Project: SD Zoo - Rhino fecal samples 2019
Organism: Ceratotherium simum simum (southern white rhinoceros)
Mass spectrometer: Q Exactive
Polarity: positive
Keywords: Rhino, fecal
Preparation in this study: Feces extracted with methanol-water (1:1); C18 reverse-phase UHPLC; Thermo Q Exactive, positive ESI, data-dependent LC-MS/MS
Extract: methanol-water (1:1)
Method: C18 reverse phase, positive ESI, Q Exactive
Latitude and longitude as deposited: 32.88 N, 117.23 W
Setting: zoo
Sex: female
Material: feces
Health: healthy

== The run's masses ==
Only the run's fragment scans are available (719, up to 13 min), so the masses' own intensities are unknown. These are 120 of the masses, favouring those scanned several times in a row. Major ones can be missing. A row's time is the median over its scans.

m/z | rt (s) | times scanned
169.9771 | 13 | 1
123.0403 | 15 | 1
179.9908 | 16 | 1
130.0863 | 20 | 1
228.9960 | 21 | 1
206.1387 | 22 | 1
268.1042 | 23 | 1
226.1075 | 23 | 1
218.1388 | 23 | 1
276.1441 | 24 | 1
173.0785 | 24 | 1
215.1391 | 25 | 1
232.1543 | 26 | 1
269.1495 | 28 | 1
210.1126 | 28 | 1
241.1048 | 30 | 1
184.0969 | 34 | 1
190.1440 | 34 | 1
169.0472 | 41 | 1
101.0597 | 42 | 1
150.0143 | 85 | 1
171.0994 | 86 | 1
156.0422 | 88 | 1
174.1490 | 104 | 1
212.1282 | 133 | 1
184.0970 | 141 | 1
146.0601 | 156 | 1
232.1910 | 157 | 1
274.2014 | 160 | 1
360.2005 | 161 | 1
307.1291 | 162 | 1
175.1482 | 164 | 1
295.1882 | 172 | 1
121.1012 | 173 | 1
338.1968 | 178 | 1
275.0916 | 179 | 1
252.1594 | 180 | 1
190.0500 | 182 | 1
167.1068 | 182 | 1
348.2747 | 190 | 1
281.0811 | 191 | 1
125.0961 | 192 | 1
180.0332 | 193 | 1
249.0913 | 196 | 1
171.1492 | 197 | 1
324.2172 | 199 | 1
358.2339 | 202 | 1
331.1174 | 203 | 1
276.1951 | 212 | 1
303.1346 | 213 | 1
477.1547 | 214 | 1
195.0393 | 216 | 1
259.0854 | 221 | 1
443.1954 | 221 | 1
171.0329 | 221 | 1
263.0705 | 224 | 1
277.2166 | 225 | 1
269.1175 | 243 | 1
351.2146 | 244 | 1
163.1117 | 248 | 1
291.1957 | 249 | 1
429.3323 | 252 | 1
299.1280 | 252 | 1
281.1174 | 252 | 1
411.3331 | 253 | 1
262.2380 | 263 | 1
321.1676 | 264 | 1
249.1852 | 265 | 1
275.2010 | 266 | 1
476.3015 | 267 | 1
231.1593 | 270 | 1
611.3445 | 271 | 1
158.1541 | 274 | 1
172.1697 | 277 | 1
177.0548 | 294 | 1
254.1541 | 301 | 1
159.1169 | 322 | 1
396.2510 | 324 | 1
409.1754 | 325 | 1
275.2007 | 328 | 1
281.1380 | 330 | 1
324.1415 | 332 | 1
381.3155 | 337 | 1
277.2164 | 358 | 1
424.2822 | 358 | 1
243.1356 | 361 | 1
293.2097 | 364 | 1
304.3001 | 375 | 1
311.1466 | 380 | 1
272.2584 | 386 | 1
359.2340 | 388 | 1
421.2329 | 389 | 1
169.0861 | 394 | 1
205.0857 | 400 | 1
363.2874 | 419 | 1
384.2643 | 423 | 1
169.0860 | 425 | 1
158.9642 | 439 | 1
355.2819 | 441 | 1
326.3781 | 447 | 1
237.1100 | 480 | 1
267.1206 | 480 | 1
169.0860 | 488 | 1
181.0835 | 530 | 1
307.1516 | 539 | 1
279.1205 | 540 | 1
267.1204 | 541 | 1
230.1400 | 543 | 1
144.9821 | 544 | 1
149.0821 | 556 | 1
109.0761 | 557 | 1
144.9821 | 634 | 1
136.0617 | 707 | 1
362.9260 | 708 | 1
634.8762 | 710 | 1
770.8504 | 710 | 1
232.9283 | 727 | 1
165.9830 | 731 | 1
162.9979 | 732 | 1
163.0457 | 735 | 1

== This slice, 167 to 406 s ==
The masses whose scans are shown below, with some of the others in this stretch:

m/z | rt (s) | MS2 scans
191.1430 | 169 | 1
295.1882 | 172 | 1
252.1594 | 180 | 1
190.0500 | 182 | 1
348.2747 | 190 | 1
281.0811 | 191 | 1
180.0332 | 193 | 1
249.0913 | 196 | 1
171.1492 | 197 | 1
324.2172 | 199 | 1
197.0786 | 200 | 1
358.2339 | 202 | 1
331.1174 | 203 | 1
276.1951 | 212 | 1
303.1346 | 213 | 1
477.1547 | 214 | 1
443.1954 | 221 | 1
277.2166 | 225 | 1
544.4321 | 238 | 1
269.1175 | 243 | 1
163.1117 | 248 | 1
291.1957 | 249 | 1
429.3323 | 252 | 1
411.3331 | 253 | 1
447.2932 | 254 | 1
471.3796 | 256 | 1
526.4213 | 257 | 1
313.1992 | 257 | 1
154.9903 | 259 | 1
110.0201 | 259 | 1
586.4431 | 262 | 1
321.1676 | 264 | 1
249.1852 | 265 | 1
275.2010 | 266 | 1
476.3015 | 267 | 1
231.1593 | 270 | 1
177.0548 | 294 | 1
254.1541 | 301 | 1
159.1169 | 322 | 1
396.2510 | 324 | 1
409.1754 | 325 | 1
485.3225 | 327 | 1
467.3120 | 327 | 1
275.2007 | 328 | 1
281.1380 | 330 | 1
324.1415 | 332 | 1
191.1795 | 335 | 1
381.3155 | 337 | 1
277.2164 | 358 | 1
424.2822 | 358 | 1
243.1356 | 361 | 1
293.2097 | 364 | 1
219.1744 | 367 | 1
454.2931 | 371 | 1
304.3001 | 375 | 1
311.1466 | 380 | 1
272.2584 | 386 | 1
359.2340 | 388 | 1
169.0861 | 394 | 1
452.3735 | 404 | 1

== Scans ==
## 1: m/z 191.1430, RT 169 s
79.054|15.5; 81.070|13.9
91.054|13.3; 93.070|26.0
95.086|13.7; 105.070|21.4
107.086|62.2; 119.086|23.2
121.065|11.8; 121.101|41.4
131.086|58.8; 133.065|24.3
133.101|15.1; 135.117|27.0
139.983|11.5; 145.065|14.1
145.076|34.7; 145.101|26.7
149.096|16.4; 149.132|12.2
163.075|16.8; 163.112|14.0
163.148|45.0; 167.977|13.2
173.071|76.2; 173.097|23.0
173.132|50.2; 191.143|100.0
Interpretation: Composition C13H19O+; not identified further.
Fragment ions:
  191.143 precursor
  173.132 C13H17+ loss of H2O
  163.148 C12H19+ loss of CO
  163.112 C11H15O+ loss of C2H4
  149.132 C11H17+ loss of C2H2O
  149.096 C10H13O+ loss of C3H6
  145.101 C11H13+ loss of C2H6O
  135.117 C10H15+ loss of C3H4O
  133.101 C10H13+ loss of C3H6O
  133.065 C9H9O+ loss of C4H10
  131.086 C10H11+ loss of C3H8O
  121.101 C9H13+ loss of C4H6O
  121.065 C8H9O+ loss of C5H10
  119.086 C9H11+ loss of C4H8O
  107.086 C8H11+ loss of C5H8O
  105.070 C8H9+ loss of C5H10O
  95.086 C7H11+ loss of C6H8O
  93.070 C7H9+ loss of C6H10O
  91.054 C7H7+
  81.070 C6H9+
  79.054 C6H7+

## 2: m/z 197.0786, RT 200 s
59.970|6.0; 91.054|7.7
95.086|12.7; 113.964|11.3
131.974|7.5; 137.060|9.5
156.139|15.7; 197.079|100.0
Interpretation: Best ion formula, uncertain: C8H14NaO4+. Possibly formed in the source.

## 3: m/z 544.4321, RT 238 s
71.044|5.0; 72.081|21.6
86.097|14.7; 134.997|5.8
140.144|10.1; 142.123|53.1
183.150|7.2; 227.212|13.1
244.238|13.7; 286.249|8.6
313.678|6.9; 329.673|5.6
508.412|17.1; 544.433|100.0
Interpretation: Likely formula C29H57N3O6 ([M+H]+, ion C29H58N3O6+).
Fragment ions:
  544.433 precursor
  508.412 C29H54N3O4+ loss of 2 H2O
  286.249 C15H32N3O2+
  244.238 C13H30N3O+
  227.212 C13H27N2O+
  183.150 C10H19N2O+
  142.123 C8H16NO+
  140.144 C9H18N+
  86.097 C5H12N+
  72.081 C4H10N+

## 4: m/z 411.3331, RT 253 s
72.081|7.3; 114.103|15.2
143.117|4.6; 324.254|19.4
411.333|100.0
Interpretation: Composition C22H43N4O3+; not identified further. This scan alone may not settle the call.
Fragment ions:
  411.333 precursor
  324.254 C19H34NO3+ loss of C3H9N3
  143.117 C7H15N2O+
  114.103 C5H12N3+
  72.081 C4H10N+

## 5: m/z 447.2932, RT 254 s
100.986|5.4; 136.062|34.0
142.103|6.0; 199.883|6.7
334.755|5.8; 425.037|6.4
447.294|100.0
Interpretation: Composition C21H44NaO8+; not identified further. Another ion of the same compound would help confirm this.

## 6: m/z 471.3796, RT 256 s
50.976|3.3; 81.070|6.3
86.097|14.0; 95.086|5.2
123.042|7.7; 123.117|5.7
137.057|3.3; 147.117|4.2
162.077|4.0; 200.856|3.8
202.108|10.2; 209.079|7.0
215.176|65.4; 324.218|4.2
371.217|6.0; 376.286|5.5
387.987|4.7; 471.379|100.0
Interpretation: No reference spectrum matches. Ranked ion formulas (unconfirmed): C26H51N2O5+ 0.56. Under C26H51N2O5+: fragment formulas: 215.176 C11H23N2O2+, 202.108 C9H16NO4+, 162.077 C6H12NO4+, 147.117 C11H15+, 123.117 C9H15+, 95.086 C7H11+, 86.097 C5H12N+, 81.070 C6H9+.

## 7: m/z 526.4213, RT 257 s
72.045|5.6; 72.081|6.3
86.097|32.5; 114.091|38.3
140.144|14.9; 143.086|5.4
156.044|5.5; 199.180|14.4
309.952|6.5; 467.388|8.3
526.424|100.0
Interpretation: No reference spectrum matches. Ranked ion formulas (unconfirmed): C29H56N3O5+ 0.44. Low-mass fragments fit 143.086 C11H11+, 140.144 C9H18N+, 114.091 C6H12NO+, 86.097 C5H12N+, 72.081 C4H10N+, 72.045 C3H6NO+. Possible markers: 86.097 (leucine or isoleucine immonium).

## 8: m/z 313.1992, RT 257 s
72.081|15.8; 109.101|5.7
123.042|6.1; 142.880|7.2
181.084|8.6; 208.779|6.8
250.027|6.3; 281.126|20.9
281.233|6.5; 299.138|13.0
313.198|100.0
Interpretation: Composition C15H30NaO5+; not identified further. Another ion of the same compound would help confirm this.

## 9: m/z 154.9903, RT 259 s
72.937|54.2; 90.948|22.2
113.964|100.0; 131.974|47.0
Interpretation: Reads as inorganic or metal-containing ion.

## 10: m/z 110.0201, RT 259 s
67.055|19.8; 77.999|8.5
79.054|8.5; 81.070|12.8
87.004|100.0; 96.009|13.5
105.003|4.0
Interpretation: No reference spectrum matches. Formula: undetermined.

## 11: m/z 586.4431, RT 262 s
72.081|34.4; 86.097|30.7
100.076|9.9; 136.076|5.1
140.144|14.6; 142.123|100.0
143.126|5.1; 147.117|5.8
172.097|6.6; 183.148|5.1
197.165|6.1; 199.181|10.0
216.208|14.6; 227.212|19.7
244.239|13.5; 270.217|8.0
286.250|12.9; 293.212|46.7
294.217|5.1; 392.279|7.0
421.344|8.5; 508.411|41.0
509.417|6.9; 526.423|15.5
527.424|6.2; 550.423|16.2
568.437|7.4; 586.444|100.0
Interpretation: Best ion formula, uncertain: C31H60N3O7+.
Fragment ions:
  586.444 precursor
  550.423 C31H56N3O5+ loss of 2 H2O
  526.423 C29H56N3O5+ loss of C2H4O2
  508.411 C29H54N3O4+ loss of C2H6O3
  421.344 C25H45N2O3+
  293.212 C18H29O3+
  270.217 C14H28N3O2+
  244.239 C13H30N3O+
  227.212 C13H27N2O+
  216.208 C11H26N3O+
  199.181 C11H23N2O+
  197.165 C11H21N2O+
  172.097 C8H14NO3+
  147.117 C11H15+
  142.123 C8H16NO+
  140.144 C9H18N+
  136.076 C8H10NO+
  100.076 C5H10NO+
  86.097 C5H12N+
  72.081 C4H10N+

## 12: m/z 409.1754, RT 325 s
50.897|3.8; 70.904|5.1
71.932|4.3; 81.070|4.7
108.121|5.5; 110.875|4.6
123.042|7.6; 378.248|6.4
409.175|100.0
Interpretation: Best ion formula, uncertain: C21H26N2NaO5+. Another ion of the same compound would help confirm this.

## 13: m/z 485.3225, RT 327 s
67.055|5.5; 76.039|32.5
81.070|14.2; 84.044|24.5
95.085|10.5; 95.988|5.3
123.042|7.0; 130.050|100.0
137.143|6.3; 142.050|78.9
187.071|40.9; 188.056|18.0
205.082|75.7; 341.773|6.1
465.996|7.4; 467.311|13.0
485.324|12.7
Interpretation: Tentatively O=CCCCCCCCCCCCCCCCCC(=O)NC(CCC(=O)NCC(=O)O)C(=O)O or a related isomer (C25H44N2O7, [M+H]+). Class: Carboxylic acids and derivatives.
Fragment ions:
  485.324 precursor
  467.311 C25H43N2O6+ loss of H2O
  205.082 C7H13N2O5+
  188.056 C7H10NO5+
  187.071 C7H11N2O4+
  142.050 C6H8NO3+
  130.050 C5H8NO3+
  95.085 C7H11+
  84.044 C4H6NO+
  81.070 C6H9+
  76.039 C2H6NO2+
  67.055 C5H7+
Ranked candidates for C25H44N2O7 [M+H]+:
  O=CCCCCCCCCCCCCCCCCC(=O)NC(CCC(=O)NCC(=O)O)C(=O)O, p=40%
  other, p=60%

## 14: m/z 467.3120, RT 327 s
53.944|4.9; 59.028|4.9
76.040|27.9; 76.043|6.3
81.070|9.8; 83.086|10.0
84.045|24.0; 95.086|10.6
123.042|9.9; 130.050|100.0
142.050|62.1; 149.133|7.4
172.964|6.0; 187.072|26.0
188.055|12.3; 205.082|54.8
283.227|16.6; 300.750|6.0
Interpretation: Elutes with scan 13, and together they fit one molecule, C25H44N2O7, as [M+H]+ there and [M+H-H2O]+ here. So this ion is probably C25H43N2O6+.
Fragment ions:
  283.227 C17H31O3+
  205.082 C7H13N2O5+
  188.055 C7H10NO5+
  187.072 C7H11N2O4+
  149.133 C11H17+
  142.050 C6H8NO3+
  130.050 C5H8NO3+
  95.086 C7H11+
  84.045 C4H6NO+
  83.086 C6H11+
  81.070 C6H9+
  76.040 C2H6NO2+

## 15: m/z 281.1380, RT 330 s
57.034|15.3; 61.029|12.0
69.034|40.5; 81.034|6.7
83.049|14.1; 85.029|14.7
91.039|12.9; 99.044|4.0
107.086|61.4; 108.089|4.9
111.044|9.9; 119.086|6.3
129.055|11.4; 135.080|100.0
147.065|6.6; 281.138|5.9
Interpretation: Composition C15H21O5+; not identified further.
Fragment ions:
  281.138 precursor
  147.065 C6H11O4+
  135.080 C9H11O+
  129.055 C6H9O3+
  119.086 C9H11+
  111.044 C6H7O2+
  107.086 C8H11+
  99.044 C5H7O2+
  91.039 C3H7O3+
  85.029 C4H5O2+
  83.049 C5H7O+
  81.034 C5H5O+
  69.034 C4H5O+
  61.029 C2H5O2+
  57.034 C3H5O+
Ranked candidates for C15H22O6 [M+H-H2O]+:
  Cc1ccc(C2OC(CO)C(O)C(C(O)CO)O2)cc1C, p=27%
  Cc1ccc(C2OCC(O)C(C(O)C(O)CO)O2)cc1C, p=9%
  Cc1ccc(C2OCC(O)C(C(O)C(O)CO)O2)c(C)c1, p=7%
  other, p=57%

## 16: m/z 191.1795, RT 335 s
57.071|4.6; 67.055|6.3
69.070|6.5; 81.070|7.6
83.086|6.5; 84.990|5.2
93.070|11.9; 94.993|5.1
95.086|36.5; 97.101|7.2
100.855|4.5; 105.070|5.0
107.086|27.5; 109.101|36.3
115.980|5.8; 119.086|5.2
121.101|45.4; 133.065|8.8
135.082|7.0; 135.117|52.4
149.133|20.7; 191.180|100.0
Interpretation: Composition C14H23+; not identified further.
Fragment ions:
  191.180 precursor
  149.133 C11H17+ loss of C3H6
  135.117 C10H15+ loss of C4H8
  121.101 C9H13+ loss of C5H10
  119.086 C9H11+ loss of C5H12
  109.101 C8H13+ loss of C6H10
  107.086 C8H11+ loss of C6H12
  105.070 C8H9+ loss of C6H14
  97.101 C7H13+ loss of C7H10
  95.086 C7H11+ loss of C7H12
  93.070 C7H9+ loss of C7H14
  83.086 C6H11+
  81.070 C6H9+
  69.070 C5H9+
  67.055 C5H7+

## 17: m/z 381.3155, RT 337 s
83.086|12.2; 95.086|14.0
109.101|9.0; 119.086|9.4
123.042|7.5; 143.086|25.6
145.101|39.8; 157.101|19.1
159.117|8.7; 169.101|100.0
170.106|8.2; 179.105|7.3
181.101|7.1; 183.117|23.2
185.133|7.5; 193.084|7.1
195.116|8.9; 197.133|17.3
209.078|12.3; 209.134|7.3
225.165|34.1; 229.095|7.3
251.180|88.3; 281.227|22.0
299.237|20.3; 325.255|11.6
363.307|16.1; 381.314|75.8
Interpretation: Composition C27H41O+; not identified further.
Fragment ions:
  381.314 precursor
  299.237 C21H31O+ loss of C6H10
  281.227 C21H29+
  251.180 C19H23+
  225.165 C17H21+
  197.133 C15H17+
  195.116 C15H15+
  185.133 C14H17+
  183.117 C14H15+
  181.101 C14H13+
  169.101 C13H13+
  159.117 C12H15+
  157.101 C12H13+
  145.101 C11H13+
  143.086 C11H11+
  119.086 C9H11+
  109.101 C8H13+
  95.086 C7H11+
  83.086 C6H11+

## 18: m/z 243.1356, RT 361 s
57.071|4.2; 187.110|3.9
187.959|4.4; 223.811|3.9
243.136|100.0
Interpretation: Best ion formula, uncertain: C14H20NaO2+. Another ion of the same compound would help confirm this.

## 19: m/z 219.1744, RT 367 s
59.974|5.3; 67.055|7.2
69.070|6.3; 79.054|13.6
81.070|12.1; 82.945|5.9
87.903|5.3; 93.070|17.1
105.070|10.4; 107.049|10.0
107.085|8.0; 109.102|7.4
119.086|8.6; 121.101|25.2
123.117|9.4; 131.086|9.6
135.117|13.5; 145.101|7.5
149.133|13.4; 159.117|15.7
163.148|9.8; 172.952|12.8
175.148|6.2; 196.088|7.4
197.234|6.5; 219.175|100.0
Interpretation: Composition C15H23O+; not identified further.
Fragment ions:
  219.175 precursor
  175.148 C13H19+ loss of C2H4O
  163.148 C12H19+ loss of C3H4O
  159.117 C12H15+ loss of C3H8O
  149.133 C11H17+ loss of C4H6O
  145.101 C11H13+ loss of C4H10O
  135.117 C10H15+ loss of C5H8O
  131.086 C10H11+ loss of C5H12O
  123.117 C9H15+ loss of C6H8O
  121.101 C9H13+ loss of C6H10O
  119.086 C9H11+
  109.102 C8H13+
  107.085 C8H11+
  107.049 C7H7O+
  105.070 C8H9+
  93.070 C7H9+
  81.070 C6H9+
  79.054 C6H7+
  69.070 C5H9+
  67.055 C5H7+

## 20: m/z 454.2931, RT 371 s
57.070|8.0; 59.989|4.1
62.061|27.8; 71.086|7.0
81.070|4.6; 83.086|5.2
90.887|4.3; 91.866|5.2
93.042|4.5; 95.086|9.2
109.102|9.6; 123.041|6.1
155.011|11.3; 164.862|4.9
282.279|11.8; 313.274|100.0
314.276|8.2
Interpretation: Lipid: LPE 16:0 (C21H44NO7P, [M+H]+).
Fragment ions:
  313.274 C19H37O3+
  282.279 C18H36NO+
  155.011 C3H8O5P+
  109.102 C8H13+
  95.086 C7H11+
  83.086 C6H11+
  81.070 C6H9+
  71.086 C5H11+
  62.061 C2H8NO+
  57.070 C4H9+

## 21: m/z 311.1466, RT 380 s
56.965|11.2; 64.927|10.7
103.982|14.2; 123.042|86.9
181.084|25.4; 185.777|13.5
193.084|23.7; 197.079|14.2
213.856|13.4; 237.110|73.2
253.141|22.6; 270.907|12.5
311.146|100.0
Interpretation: Best ion formula, uncertain: C14H24NaO6+.
Fragment ions:
  311.146 precursor
  253.141 C12H22NaO4+ loss of C2H2O2
  237.110 C11H18NaO4+ loss of C3H6O2
  197.079 C8H14NaO4+
  193.084 C9H14NaO3+
  181.084 C8H14NaO3+
  123.042 C5H8NaO2+

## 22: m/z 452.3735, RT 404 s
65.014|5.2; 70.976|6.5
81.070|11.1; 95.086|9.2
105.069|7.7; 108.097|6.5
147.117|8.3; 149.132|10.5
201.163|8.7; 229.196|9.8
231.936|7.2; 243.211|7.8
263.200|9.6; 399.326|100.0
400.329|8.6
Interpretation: Likely formula C27H46O4 ([M+NH4]+, ion C27H50NO4+). Class: Steroids and steroid derivatives.
Fragment ions:
  399.326 C27H43O2+ loss of 2 H2O + NH3
  243.211 C18H27+
  229.196 C17H25+
  201.163 C15H21+
  149.132 C11H17+
  147.117 C11H15+
  105.069 C8H9+
  95.086 C7H11+
  81.070 C6H9+
Ranked candidates for C27H46O4 [M+NH4]+:
  3beta,12alpha-Dihydroxy-5beta-cholestan-26-oic acid, CC(CCCC(C)C1CCC2C3CCC4CC(O)CCC4(C)C3CC(O)C12C)C(=O)O, p=15%
  3beta,7beta-Dihydroxy-5beta-cholestan-26-oic acid, CC(CCCC(C)C1CCC2C3C(O)CC4CC(O)CCC4(C)C3CCC12C)C(=O)O, p=12%
  other, p=73%

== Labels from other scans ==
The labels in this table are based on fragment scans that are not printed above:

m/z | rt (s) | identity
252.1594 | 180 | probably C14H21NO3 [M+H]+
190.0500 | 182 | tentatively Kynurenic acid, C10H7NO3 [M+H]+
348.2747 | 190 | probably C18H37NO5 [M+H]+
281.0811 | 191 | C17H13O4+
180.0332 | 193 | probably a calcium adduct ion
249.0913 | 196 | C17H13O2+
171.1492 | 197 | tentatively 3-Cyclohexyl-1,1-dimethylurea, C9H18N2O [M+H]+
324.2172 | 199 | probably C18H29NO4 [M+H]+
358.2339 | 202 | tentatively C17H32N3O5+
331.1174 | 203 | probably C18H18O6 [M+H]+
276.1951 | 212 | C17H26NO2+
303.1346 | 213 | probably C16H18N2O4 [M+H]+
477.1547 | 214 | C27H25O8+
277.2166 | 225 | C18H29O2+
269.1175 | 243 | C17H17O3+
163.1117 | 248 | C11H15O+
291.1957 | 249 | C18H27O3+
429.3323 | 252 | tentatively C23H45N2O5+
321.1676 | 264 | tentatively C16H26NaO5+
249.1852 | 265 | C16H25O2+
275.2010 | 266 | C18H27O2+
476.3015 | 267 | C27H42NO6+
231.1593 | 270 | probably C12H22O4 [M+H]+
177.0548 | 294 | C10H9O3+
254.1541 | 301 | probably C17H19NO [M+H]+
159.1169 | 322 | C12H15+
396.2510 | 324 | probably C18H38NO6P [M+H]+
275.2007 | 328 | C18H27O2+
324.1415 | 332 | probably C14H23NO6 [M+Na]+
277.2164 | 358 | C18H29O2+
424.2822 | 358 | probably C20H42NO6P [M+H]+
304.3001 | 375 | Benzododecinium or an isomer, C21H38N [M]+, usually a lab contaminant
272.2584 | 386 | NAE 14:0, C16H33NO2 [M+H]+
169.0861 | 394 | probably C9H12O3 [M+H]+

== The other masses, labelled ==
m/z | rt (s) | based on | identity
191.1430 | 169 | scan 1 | C13H19O+
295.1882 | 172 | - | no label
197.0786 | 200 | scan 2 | tentatively C8H14NaO4+
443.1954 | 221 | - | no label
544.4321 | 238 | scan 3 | probably C29H57N3O6 [M+H]+
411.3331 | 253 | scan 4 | probably C22H43N4O3+
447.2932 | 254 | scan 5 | probably C21H44NaO8+
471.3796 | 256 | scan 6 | no label
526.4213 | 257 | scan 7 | no label
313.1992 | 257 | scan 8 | probably C15H30NaO5+
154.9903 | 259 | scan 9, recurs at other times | probably an inorganic or metal-containing ion (perhaps background, or a peak's tail)
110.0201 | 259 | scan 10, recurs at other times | no label (perhaps background, or a peak's tail)
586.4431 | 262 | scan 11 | tentatively C31H60N3O7+
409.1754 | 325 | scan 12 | tentatively C21H26N2NaO5+
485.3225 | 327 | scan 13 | tentatively O=CCCCCCCCCCCCCCCCCC(=O)NC(CCC(=O)NCC(=O)O)C(=O)O or an isomer, C25H44N2O7 [M+H]+
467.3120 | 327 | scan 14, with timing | probably [M+H-H2O]+ of the molecule that gives 485.3225 (C25H44N2O7)
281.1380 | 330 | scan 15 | C15H21O5+
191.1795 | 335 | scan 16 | C14H23+
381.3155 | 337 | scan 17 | C27H41O+
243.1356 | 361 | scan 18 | tentatively C14H20NaO2+
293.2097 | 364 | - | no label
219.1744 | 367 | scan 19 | C15H23O+
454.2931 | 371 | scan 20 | LPE 16:0, C21H44NO7P [M+H]+
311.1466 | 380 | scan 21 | tentatively C14H24NaO6+
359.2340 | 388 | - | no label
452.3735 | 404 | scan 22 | probably C27H46O4 [M+NH4]+

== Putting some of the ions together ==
- At 327 s, 2 masses probably come from one molecule, tentatively O=CCCCCCCCCCCCCCCCCC(=O)NC(CCC(=O)NCC(=O)O)C(=O)O or an isomer (C25H44N2O7): 485.3225 [M+H]+ and 467.3120 [M+H-H2O]+.